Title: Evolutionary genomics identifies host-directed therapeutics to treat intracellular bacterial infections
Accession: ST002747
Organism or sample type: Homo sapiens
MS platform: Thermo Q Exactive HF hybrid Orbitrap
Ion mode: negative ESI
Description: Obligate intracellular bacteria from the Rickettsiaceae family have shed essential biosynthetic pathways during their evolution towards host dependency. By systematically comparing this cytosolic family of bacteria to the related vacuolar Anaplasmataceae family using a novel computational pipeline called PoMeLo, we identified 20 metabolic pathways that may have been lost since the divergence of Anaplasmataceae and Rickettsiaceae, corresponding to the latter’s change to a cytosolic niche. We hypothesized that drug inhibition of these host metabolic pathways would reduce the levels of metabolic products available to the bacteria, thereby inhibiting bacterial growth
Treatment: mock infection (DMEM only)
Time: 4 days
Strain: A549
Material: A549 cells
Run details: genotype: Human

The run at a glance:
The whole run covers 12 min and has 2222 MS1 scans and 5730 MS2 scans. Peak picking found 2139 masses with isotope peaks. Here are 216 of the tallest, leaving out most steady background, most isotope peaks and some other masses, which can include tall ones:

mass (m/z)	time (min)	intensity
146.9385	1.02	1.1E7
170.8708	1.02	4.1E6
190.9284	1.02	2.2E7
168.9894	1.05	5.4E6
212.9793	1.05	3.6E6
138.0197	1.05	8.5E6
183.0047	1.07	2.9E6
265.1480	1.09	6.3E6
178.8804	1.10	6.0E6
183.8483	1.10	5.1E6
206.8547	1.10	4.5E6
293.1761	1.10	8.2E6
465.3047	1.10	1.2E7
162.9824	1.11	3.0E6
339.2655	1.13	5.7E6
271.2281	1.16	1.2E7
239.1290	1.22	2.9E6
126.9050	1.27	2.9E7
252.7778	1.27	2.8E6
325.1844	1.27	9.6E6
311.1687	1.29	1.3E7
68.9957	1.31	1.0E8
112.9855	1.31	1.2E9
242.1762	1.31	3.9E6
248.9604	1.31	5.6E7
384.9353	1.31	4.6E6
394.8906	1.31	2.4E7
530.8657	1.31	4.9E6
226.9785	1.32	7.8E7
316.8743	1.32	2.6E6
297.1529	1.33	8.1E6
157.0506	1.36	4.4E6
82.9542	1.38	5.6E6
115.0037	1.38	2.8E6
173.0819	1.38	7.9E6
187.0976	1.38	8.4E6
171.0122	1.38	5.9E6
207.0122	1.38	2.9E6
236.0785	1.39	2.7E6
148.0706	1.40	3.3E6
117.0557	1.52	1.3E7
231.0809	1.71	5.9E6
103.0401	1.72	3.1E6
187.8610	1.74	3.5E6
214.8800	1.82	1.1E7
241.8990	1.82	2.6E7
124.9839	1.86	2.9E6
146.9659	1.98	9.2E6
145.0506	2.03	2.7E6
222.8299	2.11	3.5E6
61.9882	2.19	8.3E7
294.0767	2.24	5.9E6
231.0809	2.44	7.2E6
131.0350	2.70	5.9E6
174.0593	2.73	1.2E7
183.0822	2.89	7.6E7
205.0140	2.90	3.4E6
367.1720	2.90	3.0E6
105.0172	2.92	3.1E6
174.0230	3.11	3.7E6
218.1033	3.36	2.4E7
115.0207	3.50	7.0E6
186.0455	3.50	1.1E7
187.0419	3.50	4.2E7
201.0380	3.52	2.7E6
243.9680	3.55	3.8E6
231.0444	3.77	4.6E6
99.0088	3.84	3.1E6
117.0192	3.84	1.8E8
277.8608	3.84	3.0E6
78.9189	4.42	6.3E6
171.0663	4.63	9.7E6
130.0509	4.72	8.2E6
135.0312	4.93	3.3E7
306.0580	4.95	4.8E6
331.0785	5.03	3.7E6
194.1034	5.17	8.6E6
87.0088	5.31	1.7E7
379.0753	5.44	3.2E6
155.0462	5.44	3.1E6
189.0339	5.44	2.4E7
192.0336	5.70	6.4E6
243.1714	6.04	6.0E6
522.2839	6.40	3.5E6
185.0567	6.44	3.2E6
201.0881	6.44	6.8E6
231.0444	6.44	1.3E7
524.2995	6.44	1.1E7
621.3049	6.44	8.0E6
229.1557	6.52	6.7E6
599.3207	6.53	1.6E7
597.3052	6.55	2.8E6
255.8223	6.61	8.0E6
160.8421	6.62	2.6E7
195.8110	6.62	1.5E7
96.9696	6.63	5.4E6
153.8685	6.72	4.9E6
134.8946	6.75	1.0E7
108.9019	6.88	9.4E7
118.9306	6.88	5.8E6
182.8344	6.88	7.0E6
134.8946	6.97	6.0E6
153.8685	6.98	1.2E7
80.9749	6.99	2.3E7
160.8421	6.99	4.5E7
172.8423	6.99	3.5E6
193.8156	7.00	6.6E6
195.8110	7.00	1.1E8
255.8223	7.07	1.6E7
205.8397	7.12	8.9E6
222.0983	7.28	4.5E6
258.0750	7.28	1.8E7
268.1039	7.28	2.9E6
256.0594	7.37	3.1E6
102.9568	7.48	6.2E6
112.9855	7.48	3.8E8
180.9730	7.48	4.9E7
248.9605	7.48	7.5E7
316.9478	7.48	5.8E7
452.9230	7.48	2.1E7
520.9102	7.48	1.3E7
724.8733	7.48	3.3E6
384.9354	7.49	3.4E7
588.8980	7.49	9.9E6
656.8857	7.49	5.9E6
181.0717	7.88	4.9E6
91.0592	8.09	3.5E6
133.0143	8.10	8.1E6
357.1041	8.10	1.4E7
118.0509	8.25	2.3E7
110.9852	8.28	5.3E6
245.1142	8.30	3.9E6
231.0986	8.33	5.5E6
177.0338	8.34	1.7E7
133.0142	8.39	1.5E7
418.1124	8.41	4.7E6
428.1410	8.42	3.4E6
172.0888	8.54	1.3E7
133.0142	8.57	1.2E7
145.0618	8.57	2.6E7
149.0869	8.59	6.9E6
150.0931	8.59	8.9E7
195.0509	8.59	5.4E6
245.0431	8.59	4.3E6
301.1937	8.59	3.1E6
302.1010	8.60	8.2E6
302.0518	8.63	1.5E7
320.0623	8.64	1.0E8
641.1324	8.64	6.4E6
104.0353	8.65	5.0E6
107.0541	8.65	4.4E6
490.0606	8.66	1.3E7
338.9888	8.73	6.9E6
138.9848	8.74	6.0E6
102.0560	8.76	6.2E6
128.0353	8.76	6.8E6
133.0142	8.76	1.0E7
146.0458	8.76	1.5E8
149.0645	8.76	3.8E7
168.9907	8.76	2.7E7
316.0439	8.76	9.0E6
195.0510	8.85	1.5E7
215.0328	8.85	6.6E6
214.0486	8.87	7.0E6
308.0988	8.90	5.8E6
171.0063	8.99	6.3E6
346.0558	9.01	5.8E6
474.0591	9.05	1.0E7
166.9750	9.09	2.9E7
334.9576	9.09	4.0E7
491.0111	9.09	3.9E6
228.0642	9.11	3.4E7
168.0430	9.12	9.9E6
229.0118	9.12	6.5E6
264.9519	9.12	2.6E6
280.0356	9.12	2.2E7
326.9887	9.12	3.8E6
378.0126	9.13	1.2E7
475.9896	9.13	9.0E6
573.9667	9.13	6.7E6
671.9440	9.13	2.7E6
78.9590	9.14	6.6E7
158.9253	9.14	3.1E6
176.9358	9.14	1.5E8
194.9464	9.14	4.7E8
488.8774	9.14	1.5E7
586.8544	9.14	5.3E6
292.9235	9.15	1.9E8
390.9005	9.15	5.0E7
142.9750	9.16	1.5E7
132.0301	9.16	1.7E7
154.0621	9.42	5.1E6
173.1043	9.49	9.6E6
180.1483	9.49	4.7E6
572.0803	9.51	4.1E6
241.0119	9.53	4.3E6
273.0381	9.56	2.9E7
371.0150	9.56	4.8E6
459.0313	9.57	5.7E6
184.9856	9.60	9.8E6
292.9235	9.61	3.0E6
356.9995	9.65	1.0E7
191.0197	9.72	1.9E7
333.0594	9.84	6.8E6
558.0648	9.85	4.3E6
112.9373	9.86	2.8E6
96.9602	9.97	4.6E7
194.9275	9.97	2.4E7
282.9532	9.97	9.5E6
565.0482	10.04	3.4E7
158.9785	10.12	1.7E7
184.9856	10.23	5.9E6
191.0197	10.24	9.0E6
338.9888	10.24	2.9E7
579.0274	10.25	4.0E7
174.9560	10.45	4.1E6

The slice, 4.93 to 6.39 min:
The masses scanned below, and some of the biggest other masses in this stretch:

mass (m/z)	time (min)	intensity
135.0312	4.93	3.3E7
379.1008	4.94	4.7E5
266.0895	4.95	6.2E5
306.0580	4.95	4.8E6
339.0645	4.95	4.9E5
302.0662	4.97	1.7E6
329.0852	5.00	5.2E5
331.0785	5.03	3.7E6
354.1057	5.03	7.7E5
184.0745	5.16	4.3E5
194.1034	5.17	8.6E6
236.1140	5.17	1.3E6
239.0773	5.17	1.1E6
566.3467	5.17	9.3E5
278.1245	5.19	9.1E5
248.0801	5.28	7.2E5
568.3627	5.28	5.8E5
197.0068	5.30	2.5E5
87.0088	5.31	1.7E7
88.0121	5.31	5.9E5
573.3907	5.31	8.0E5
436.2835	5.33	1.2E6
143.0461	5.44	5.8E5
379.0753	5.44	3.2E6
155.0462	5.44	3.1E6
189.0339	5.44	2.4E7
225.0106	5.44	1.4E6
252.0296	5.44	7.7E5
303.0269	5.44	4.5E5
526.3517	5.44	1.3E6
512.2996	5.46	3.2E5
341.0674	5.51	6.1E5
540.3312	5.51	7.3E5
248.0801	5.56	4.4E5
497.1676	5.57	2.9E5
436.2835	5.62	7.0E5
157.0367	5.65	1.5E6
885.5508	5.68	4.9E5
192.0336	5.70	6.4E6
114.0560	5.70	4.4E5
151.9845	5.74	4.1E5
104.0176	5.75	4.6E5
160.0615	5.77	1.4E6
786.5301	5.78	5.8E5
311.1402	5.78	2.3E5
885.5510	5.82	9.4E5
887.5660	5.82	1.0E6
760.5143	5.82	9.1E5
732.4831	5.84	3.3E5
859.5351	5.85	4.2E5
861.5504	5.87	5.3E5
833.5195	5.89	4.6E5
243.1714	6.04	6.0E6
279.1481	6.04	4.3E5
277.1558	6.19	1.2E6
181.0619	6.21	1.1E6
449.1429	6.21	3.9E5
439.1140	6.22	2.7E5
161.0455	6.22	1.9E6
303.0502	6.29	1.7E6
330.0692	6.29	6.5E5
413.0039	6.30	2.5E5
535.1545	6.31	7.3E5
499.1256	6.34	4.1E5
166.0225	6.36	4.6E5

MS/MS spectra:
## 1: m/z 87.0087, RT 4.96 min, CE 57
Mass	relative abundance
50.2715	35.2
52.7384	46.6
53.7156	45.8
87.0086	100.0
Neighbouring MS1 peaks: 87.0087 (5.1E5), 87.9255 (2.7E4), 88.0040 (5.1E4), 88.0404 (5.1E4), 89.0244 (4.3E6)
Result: Best ion formula, uncertain: C3H3O3-. Possibly formed in the source. Much of the strong signal is not assigned to this ion.

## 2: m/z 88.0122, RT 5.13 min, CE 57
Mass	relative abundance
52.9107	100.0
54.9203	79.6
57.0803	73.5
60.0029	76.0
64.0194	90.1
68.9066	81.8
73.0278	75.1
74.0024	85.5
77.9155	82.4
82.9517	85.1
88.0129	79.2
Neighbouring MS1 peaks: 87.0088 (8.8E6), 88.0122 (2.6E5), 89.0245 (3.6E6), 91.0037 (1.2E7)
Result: Composition C3H3O3-; not identified further. What was isolated is the M+1 isotope of that ion.

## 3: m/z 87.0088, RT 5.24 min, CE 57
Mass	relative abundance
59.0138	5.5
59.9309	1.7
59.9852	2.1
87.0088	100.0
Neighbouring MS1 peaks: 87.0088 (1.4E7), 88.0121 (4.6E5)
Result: Likely formula C3H4O3 ([M-H]-, ion C3H3O3-).
Structure candidates for C3H4O3 [M-H]-, most likely first: Pyruvic acid, CC(=O)C(=O)O, p=0.19; 3-Oxopropanoic acid, O=CCC(=O)O, p=0.05; not listed, p=0.76
Peak formulas, by exact mass: m/z 87.0088 C3H3O3- (precursor); m/z 59.0138 C2H3O2- (loss of CO)

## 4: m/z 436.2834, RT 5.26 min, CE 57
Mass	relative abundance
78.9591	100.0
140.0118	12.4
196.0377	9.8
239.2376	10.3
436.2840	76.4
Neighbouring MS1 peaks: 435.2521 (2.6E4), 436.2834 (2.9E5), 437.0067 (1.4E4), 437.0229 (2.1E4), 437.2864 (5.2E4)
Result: Likely formula C21H44NO6P ([M-H]-, ion C21H43NO6P-).
Peak formulas, by exact mass: m/z 436.2840 C21H43NO6P- (precursor); m/z 239.2376 C16H31O- (loss of C5H12NO5P); m/z 196.0377 C5H11NO5P-; m/z 140.0118 C2H7NO4P-; m/z 78.9591 O3P-

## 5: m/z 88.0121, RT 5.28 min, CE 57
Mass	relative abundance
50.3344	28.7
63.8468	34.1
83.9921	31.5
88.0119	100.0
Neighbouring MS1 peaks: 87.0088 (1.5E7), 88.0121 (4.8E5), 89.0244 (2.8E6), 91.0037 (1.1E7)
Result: Composition C3H3O3-; not identified further. What was isolated is the M+1 isotope of that ion.

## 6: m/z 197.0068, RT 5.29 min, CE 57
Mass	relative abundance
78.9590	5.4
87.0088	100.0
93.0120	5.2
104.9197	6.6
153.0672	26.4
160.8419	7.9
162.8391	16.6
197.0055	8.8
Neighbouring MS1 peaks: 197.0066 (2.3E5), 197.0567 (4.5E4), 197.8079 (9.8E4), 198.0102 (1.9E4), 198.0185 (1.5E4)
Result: Elutes with scan 3, and the two masses fit one molecule, C3H4O3, as [M-H]- there and [2M+Na-2H]- here. Going by this scan only: No formula scored well. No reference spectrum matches.

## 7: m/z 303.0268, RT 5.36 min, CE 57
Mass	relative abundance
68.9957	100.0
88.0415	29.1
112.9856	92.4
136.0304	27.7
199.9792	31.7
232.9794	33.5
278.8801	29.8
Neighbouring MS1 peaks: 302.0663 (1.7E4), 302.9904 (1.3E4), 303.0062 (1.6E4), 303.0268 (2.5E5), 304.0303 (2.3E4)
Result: Composition C8H10F3N2O5S-; not identified further. Class: Carboxylic acids and derivatives. This ion alone may not settle the call.
Peak formulas, by exact mass: m/z 112.9856 C2F3O2- (loss of C6H10N2O3S); m/z 68.9957 CF3-

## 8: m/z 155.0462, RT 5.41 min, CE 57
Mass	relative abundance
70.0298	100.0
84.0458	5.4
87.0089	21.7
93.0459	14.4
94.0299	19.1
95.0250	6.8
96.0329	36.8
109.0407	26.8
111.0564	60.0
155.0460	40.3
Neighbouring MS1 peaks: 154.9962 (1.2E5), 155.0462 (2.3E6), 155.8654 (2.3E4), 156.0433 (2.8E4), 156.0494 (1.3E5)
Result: Composition C6H7N2O3-; not identified further.
Peak formulas, by exact mass: m/z 155.0460 C6H7N2O3- (precursor); m/z 111.0564 C5H7N2O- (loss of CO2); m/z 109.0407 C5H5N2O- (loss of CH2O2); m/z 96.0329 C4H4N2O-•; m/z 95.0250 C4H3N2O- (loss of C2H4O2); m/z 94.0299 C5H4NO- (loss of CH3NO2); m/z 93.0459 C5H5N2- (loss of CH2O3); m/z 87.0089 C3H3O3- (loss of C3H4N2); m/z 84.0458 C4H6NO- (loss of C2HNO2); m/z 70.0298 C3H4NO- (loss of C3H3NO2)

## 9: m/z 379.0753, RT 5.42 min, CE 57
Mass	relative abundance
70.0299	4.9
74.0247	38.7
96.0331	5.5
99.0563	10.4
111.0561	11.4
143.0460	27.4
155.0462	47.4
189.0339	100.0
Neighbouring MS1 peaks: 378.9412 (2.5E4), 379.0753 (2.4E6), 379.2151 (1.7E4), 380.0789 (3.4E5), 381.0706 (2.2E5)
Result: Composition C12H19N4O6S2-; not identified further. Class: Carboxylic acids and derivatives.
Peak formulas, by exact mass: m/z 189.0339 C6H9N2O3S- (loss of C6H10N2O3S); m/z 155.0462 C6H7N2O3-; m/z 143.0460 C5H7N2O3-; m/z 111.0561 C5H7N2O-; m/z 99.0563 C4H7N2O-; m/z 74.0247 C2H4NO2-; m/z 70.0299 C3H4NO-

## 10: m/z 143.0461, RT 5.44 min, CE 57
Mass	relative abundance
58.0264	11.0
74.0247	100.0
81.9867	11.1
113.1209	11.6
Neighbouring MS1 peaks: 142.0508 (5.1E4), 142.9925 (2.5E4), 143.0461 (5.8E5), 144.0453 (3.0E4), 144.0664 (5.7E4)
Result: Comes out with scan 9, whose fragments include this mass, so it may be a piece broken off in the ion source. Without that clue: Likely formula C5H8N2O3 ([M-H]-, ion C5H7N2O3-).
Peak formulas, by exact mass: m/z 74.0247 C2H4NO2- (loss of C3H3NO)

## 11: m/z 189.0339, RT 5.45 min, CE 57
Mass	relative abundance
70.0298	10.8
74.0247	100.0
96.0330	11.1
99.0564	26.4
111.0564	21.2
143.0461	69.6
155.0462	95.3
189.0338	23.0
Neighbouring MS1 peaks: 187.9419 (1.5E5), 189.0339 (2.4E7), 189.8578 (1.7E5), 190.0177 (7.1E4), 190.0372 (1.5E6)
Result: Composition C6H9N2O3S-; not identified further. Class: Carboxylic acids and derivatives.
Peak formulas, by exact mass: m/z 189.0338 C6H9N2O3S- (precursor); m/z 155.0462 C6H7N2O3- (loss of H2S); m/z 143.0461 C5H7N2O3- (loss of CH2S); m/z 111.0564 C5H7N2O- (loss of CH2O2S); m/z 99.0564 C4H7N2O- (loss of C2H2O2S); m/z 96.0330 C4H4N2O-•; m/z 74.0247 C2H4NO2- (loss of C4H5NOS); m/z 70.0298 C3H4NO- (loss of C3H5NO2S)

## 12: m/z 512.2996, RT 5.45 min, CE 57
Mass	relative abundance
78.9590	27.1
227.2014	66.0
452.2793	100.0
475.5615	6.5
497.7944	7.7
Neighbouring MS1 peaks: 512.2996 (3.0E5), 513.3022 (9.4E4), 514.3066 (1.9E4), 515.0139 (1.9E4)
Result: Fragments are those of a lysophosphatidylcholine. Mass fits LPC 14:0, C22H46NO7P, as [M+HCOO]-.
Peak formulas, by exact mass: m/z 452.2793 C21H43NO7P- (loss of C2H4O2); m/z 227.2014 C14H27O2-; m/z 78.9590 O3P-

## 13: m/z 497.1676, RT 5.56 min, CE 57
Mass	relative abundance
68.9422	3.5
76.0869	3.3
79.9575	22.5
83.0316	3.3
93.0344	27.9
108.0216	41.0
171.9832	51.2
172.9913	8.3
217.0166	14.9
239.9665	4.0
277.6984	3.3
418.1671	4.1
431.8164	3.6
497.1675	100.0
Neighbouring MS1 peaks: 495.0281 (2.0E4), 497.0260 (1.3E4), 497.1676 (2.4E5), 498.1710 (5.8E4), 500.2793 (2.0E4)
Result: Likely formula C24H34O7S2 ([M-H]-, ion C24H33O7S2-). Class: Benzene and substituted derivatives.
Structure candidates for C24H34O7S2 [M-H]-, most likely first: 4-dodecyl-2-(4-sulfophenoxy)benzenesulfonic acid, CCCCCCCCCCCCc1ccc(S(=O)(=O)O)c(Oc2ccc(S(=O)(=O)O)cc2)c1, p=0.22; 2-dodecyl-4-(4-sulfophenoxy)benzenesulfonic acid, CCCCCCCCCCCCc1cc(Oc2ccc(S(=O)(=O)O)cc2)ccc1S(=O)(=O)O, p=0.07; 2-dodecyl-6-(4-sulfophenoxy)benzenesulfonic acid, CCCCCCCCCCCCc1cccc(Oc2ccc(S(=O)(=O)O)cc2)c1S(=O)(=O)O, p=0.07; 2-dodecyl-3-(2-sulfophenoxy)benzenesulfonic acid, CCCCCCCCCCCCc1c(Oc2ccccc2S(=O)(=O)O)cccc1S(=O)(=O)O, p=0.05; 5-dodecyl-2-(4-sulfophenoxy)benzenesulfonic acid, CCCCCCCCCCCCc1ccc(Oc2ccc(S(=O)(=O)O)cc2)c(S(=O)(=O)O)c1, p=0.04; not listed, p=0.55
Peak formulas, by exact mass: m/z 497.1675 C24H33O7S2- (precursor); m/z 217.0166 C8H9O5S-; m/z 172.9913 C6H5O4S-; m/z 171.9832 C6H4O4S-•; m/z 108.0216 C6H4O2-•; m/z 93.0344 C6H5O-

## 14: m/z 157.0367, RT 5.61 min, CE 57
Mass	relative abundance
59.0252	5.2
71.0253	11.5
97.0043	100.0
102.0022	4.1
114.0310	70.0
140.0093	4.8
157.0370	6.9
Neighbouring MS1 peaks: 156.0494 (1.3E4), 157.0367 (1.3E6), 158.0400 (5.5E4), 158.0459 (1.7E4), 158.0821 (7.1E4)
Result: Allantoin, C4H6N4O3, [M-H]-, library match (level 2). SMILES N=C(O)NC1N=C(O)N=C1O Alternative with the same formula: allantonin (NC(=O)Nc1[nH]c(=O)[nH]c1O). Compound class: Organoheterocyclic compounds / Azoles.
Peak formulas, by exact mass: m/z 157.0370 C4H5N4O3- (precursor); m/z 140.0093 C4H2N3O3- (loss of NH3); m/z 114.0310 C3H4N3O2- (loss of HNCO); m/z 97.0043 C3HN2O2- (loss of CH4N2O); m/z 71.0253 C2H3N2O- (loss of C2H2N2O2)

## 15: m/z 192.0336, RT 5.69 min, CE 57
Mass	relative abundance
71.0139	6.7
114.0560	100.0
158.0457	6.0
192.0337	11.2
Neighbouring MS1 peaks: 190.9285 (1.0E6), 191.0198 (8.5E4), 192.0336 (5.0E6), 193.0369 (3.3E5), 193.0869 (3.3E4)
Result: Likely formula C6H11NO4S ([M-H]-, ion C6H10NO4S-). Class: Carboxylic acids and derivatives.
Structure candidates for C6H11NO4S [M-H]-, most likely first: 2-(1-carboxyethylamino)-3-sulfanylpropanoic acid, CC(NC(CS)C(=O)O)C(=O)O, p=0.16; 2-(2-sulfanylethylamino)butanedioic acid, O=C(O)CC(NCCS)C(=O)O, p=0.05; not listed, p=0.79
Peak formulas, by exact mass: m/z 192.0337 C6H10NO4S- (precursor); m/z 158.0457 C6H8NO4- (loss of H2S); m/z 114.0560 C5H8NO2- (loss of CH2O2S); m/z 71.0139 C3H3O2- (loss of C3H7NO2S)

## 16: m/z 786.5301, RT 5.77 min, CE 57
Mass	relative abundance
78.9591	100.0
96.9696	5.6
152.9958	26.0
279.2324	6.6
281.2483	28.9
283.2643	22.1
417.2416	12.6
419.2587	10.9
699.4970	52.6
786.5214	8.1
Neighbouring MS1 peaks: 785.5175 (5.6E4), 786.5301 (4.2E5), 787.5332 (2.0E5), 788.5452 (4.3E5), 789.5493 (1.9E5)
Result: phosphatidylserine; PS 18:1_18:1; C42H78NO10P; [M-H]-. Double-bond positions are not determined.
Peak formulas, by exact mass: m/z 786.5214 C42H77NO10P- (precursor); m/z 699.4970 C39H72O8P- (loss of C3H5NO2); m/z 419.2587 C28H35O3-; m/z 417.2416 C21H38O6P-; m/z 283.2643 C18H35O2-; m/z 281.2483 C18H33O2-; m/z 279.2324 C18H31O2-; m/z 152.9958 C3H6O5P-; m/z 96.9696 H2O4P-; m/z 78.9591 O3P-

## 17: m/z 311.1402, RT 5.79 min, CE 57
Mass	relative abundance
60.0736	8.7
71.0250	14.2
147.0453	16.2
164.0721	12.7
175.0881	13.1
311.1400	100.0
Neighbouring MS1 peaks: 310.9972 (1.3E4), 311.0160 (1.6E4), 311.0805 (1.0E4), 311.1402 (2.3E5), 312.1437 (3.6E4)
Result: [M-H]- of C18H20N2O3: Phe-Phe, NC(Cc1ccccc1)C(=O)NC(Cc1ccccc1)C(=O)O, or an isomer much like it. Class: Carboxylic acids and derivatives.
Peak formulas, by exact mass: m/z 311.1400 C18H19N2O3- (precursor); m/z 175.0881 C10H11N2O- (loss of C8H8O2); m/z 164.0721 C9H10NO2- (loss of C9H9NO); m/z 147.0453 C9H7O2- (loss of C9H12N2O); m/z 71.0250 C2H3N2O-

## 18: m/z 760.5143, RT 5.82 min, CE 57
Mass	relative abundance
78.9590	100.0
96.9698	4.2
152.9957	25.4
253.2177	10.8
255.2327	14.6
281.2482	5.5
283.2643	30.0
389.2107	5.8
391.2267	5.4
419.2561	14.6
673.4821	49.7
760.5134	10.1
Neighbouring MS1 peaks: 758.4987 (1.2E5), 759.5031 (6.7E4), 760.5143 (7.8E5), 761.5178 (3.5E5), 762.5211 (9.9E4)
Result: Level 3: PS 34:1 | C40H76NO10P | [M-H]-. Only the total of carbons and double bonds is known.
Peak formulas, by exact mass: m/z 760.5134 C40H75NO10P- (precursor); m/z 673.4821 C37H70O8P- (loss of C3H5NO2); m/z 419.2561 C21H40O6P-; m/z 391.2267 C26H31O3-; m/z 389.2107 C19H34O6P-; m/z 283.2643 C18H35O2-; m/z 281.2482 C18H33O2-; m/z 255.2327 C16H31O2-; m/z 253.2177 C16H29O2-; m/z 152.9957 C3H6O5P-; m/z 96.9698 H2O4P-; m/z 78.9590 O3P-

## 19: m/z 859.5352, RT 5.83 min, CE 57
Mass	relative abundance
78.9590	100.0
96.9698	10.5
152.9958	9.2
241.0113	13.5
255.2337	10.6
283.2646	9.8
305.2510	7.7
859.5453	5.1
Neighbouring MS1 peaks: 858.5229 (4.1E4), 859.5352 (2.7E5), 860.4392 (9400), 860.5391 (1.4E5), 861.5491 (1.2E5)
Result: Lipid PI 36:3 (C45H81O13P, [M-H]-); chains and positions are not fixed.
Peak formulas, by exact mass: m/z 283.2646 C18H35O2-; m/z 255.2337 C16H31O2-; m/z 241.0113 C6H10O8P-; m/z 152.9958 C3H6O5P-; m/z 96.9698 H2O4P-; m/z 78.9590 O3P-

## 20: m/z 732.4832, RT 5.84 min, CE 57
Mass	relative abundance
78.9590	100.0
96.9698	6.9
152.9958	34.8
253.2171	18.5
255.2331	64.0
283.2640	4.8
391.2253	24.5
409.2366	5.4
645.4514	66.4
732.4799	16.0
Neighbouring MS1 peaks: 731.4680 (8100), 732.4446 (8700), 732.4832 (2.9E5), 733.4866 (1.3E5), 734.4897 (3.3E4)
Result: [M-H]- of PS 16:0_16:1, C38H72NO10P (rule-based lipid annotation).
Peak formulas, by exact mass: m/z 732.4799 C38H71NO10P- (precursor); m/z 645.4514 C35H66O8P- (loss of C3H5NO2); m/z 409.2366 C19H38O7P-; m/z 391.2253 C19H36O6P-; m/z 283.2640 C18H35O2-; m/z 255.2331 C16H31O2-; m/z 253.2171 C16H29O2-; m/z 152.9958 C3H6O5P-; m/z 96.9698 H2O4P-; m/z 78.9590 O3P-

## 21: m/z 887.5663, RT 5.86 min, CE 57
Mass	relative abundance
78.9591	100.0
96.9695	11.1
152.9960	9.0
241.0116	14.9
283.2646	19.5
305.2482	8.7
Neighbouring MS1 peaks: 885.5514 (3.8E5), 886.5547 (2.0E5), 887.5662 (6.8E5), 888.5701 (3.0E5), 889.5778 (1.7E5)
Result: Likely formula C47H85O13P ([M-H]-, ion C47H84O13P-). Class: Glycerophospholipids.
Peak formulas, by exact mass: m/z 305.2482 C20H33O2-; m/z 283.2646 C18H35O2-; m/z 241.0116 C6H10O8P-; m/z 152.9960 C3H6O5P-; m/z 96.9695 H2O4P-; m/z 78.9591 O3P-

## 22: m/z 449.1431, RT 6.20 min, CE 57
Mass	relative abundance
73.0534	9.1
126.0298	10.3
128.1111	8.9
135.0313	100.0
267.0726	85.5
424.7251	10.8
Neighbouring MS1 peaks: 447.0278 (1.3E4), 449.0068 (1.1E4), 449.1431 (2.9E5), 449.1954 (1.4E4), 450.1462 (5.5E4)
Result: No formula scored well. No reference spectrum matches.

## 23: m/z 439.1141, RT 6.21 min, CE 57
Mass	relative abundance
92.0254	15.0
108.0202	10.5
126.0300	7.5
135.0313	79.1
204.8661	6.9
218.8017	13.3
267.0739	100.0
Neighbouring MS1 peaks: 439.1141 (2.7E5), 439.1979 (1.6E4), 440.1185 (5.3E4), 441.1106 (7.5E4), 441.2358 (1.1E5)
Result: Candidate ion formulas, none certain: C14H23N4O10S-, score 0.43. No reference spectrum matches.

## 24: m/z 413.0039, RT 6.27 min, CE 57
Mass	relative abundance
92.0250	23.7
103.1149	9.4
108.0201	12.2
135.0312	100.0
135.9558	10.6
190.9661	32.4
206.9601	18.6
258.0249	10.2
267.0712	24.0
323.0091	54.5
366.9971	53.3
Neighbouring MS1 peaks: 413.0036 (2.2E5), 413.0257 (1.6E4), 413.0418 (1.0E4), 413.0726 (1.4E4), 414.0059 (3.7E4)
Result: No formula scored well. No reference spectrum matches.

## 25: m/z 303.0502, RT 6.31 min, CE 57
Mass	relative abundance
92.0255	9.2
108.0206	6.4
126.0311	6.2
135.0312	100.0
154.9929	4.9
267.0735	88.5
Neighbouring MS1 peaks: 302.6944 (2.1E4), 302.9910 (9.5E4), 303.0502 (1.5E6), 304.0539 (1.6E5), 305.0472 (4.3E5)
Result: Likely Inosine, O=c1nc[nH]c2c1ncn2C1OC(CO)C(O)C1O (C10H12N4O5, [M+Cl]-).
Structure candidates for C10H12N4O5 [M+Cl]-, most likely first: Inosine, O=c1nc[nH]c2c1ncn2C1OC(CO)C(O)C1O, p=0.78; not listed, p=0.22
Peak formulas, by exact mass: m/z 267.0735 C10H11N4O5- (loss of HCl); m/z 135.0312 C5H3N4O- (*n1cnc2c(=O)nc[nH]c21); m/z 126.0311 C4H4N3O2- (loss of C6H8ClNO3); m/z 108.0206 C4H2N3O- (loss of C6H10ClNO4); m/z 92.0255 C4H2N3-

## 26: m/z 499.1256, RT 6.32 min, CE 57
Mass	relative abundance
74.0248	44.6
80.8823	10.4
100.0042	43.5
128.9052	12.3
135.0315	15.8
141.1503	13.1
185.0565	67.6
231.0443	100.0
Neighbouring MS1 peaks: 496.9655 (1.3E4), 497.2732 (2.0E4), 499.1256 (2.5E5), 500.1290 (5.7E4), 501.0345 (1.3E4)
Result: Candidate ion formulas, none certain: C26H19N4O7-, score 0.31. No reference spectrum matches.

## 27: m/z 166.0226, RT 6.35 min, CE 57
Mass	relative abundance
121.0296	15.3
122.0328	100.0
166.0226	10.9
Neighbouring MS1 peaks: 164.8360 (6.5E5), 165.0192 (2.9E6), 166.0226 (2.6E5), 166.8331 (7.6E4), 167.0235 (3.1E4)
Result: Composition C8H5O4-; not identified further. What was isolated is the M+1 isotope of that ion.

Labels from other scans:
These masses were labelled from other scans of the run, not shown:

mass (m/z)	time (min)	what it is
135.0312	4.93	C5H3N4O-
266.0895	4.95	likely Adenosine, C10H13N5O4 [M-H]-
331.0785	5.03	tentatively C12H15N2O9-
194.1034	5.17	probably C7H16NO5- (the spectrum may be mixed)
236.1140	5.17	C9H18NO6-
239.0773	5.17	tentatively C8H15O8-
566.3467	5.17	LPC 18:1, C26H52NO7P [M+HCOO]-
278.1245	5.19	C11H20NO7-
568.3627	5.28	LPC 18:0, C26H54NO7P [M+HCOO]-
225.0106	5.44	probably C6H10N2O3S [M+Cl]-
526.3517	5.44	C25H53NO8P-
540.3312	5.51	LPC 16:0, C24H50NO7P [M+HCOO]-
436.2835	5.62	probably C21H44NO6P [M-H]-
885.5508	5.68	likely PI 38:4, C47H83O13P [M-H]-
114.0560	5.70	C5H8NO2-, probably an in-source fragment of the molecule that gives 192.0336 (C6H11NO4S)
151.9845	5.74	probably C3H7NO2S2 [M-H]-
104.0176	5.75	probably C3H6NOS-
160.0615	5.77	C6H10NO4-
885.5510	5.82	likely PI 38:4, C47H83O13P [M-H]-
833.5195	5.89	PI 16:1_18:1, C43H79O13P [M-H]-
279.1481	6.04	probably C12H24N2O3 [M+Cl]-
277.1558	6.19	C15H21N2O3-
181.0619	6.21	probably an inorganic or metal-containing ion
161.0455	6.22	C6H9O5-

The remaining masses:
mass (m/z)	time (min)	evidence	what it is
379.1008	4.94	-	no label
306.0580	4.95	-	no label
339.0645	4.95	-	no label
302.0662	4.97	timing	probably [M+Cl]- of the molecule that gives 266.0895 (likely Adenosine)
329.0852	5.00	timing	probably [M+NO3]- of the molecule that gives 266.0895 (likely Adenosine)
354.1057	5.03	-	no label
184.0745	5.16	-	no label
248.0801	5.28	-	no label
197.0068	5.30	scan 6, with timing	probably [2M+Na-2H]- of the molecule that gives 87.0088 (C3H4O3)
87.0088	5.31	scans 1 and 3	probably C3H4O3 [M-H]-
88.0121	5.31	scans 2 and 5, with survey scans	probably an isotope peak of 87.0088
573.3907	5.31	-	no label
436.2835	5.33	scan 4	probably C21H44NO6P [M-H]-
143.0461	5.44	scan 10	probably C5H8N2O3 [M-H]-
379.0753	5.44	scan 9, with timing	probably [2M-H]- of the molecule that gives 225.0106 (C6H10N2O3S)
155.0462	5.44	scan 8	C6H7N2O3-
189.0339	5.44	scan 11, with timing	probably [M-H]- of the molecule that gives 225.0106 (C6H10N2O3S)
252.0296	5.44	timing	probably [M+NO3]- of the molecule that gives 225.0106 (C6H10N2O3S)
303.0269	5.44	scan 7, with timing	probably [M+CF3COO]- of the molecule that gives 225.0106 (C6H10N2O3S)
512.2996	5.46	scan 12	LPC 14:0, C22H46NO7P [M+HCOO]-
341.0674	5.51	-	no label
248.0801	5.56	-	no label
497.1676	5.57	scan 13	probably C24H34O7S2 [M-H]-
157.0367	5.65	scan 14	putatively Allantoin or an isomer, C4H6N4O3 [M-H]-
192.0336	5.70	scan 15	probably C6H11NO4S [M-H]-
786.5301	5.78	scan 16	PS 18:1_18:1, C42H78NO10P [M-H]-
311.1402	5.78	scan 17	Phe-Phe or an isomer, C18H20N2O3 [M-H]-
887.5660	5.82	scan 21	probably C47H85O13P [M-H]-
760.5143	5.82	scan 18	PS 34:1, C40H76NO10P [M-H]-
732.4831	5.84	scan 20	PS 16:0_16:1, C38H72NO10P [M-H]-
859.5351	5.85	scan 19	PI 36:3, C45H81O13P [M-H]-
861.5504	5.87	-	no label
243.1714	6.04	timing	probably [M-H]- of the molecule that gives 279.1481 (C12H24N2O3)
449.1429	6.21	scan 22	no label
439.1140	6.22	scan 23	no label
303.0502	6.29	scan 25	likely Inosine, C10H12N4O5 [M+Cl]-
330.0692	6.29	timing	probably [M+NO3]- of the molecule that gives 303.0502 (likely Inosine)
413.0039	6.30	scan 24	no label
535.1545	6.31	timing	probably [2M-H]- of the molecule that gives 303.0502 (likely Inosine)
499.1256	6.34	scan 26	no label
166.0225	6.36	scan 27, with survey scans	probably an isotope peak of 165.0192

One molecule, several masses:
- At 4.95 min, 3 masses probably come from one molecule, likely Adenosine (C10H13N5O4): 266.0895 [M-H]-, 302.0662 [M+Cl]- and 329.0852 [M+NO3]-.
- At 5.31 min, 2 masses probably come from one molecule, C3H4O3: 87.0088 [M-H]- and 197.0068 [2M+Na-2H]-.
- At 5.44 min, 5 masses probably come from one molecule, C6H10N2O3S: 225.0106 [M+Cl]-, 189.0339 [M-H]-, 252.0296 [M+NO3]-, 303.0269 [M+CF3COO]- and 379.0753 [2M-H]-.
- At 5.70 min, 2 masses probably come from one molecule, C6H11NO4S: 192.0336 [M-H]- and 114.0560 fragment.
- At 6.04 min, 2 masses probably come from one molecule, C12H24N2O3: 279.1481 [M+Cl]- and 243.1714 [M-H]-.
- At 6.29 min, 3 masses probably come from one molecule, likely Inosine (C10H12N4O5): 303.0502 [M+Cl]-, 330.0692 [M+NO3]- and 535.1545 [2M-H]-.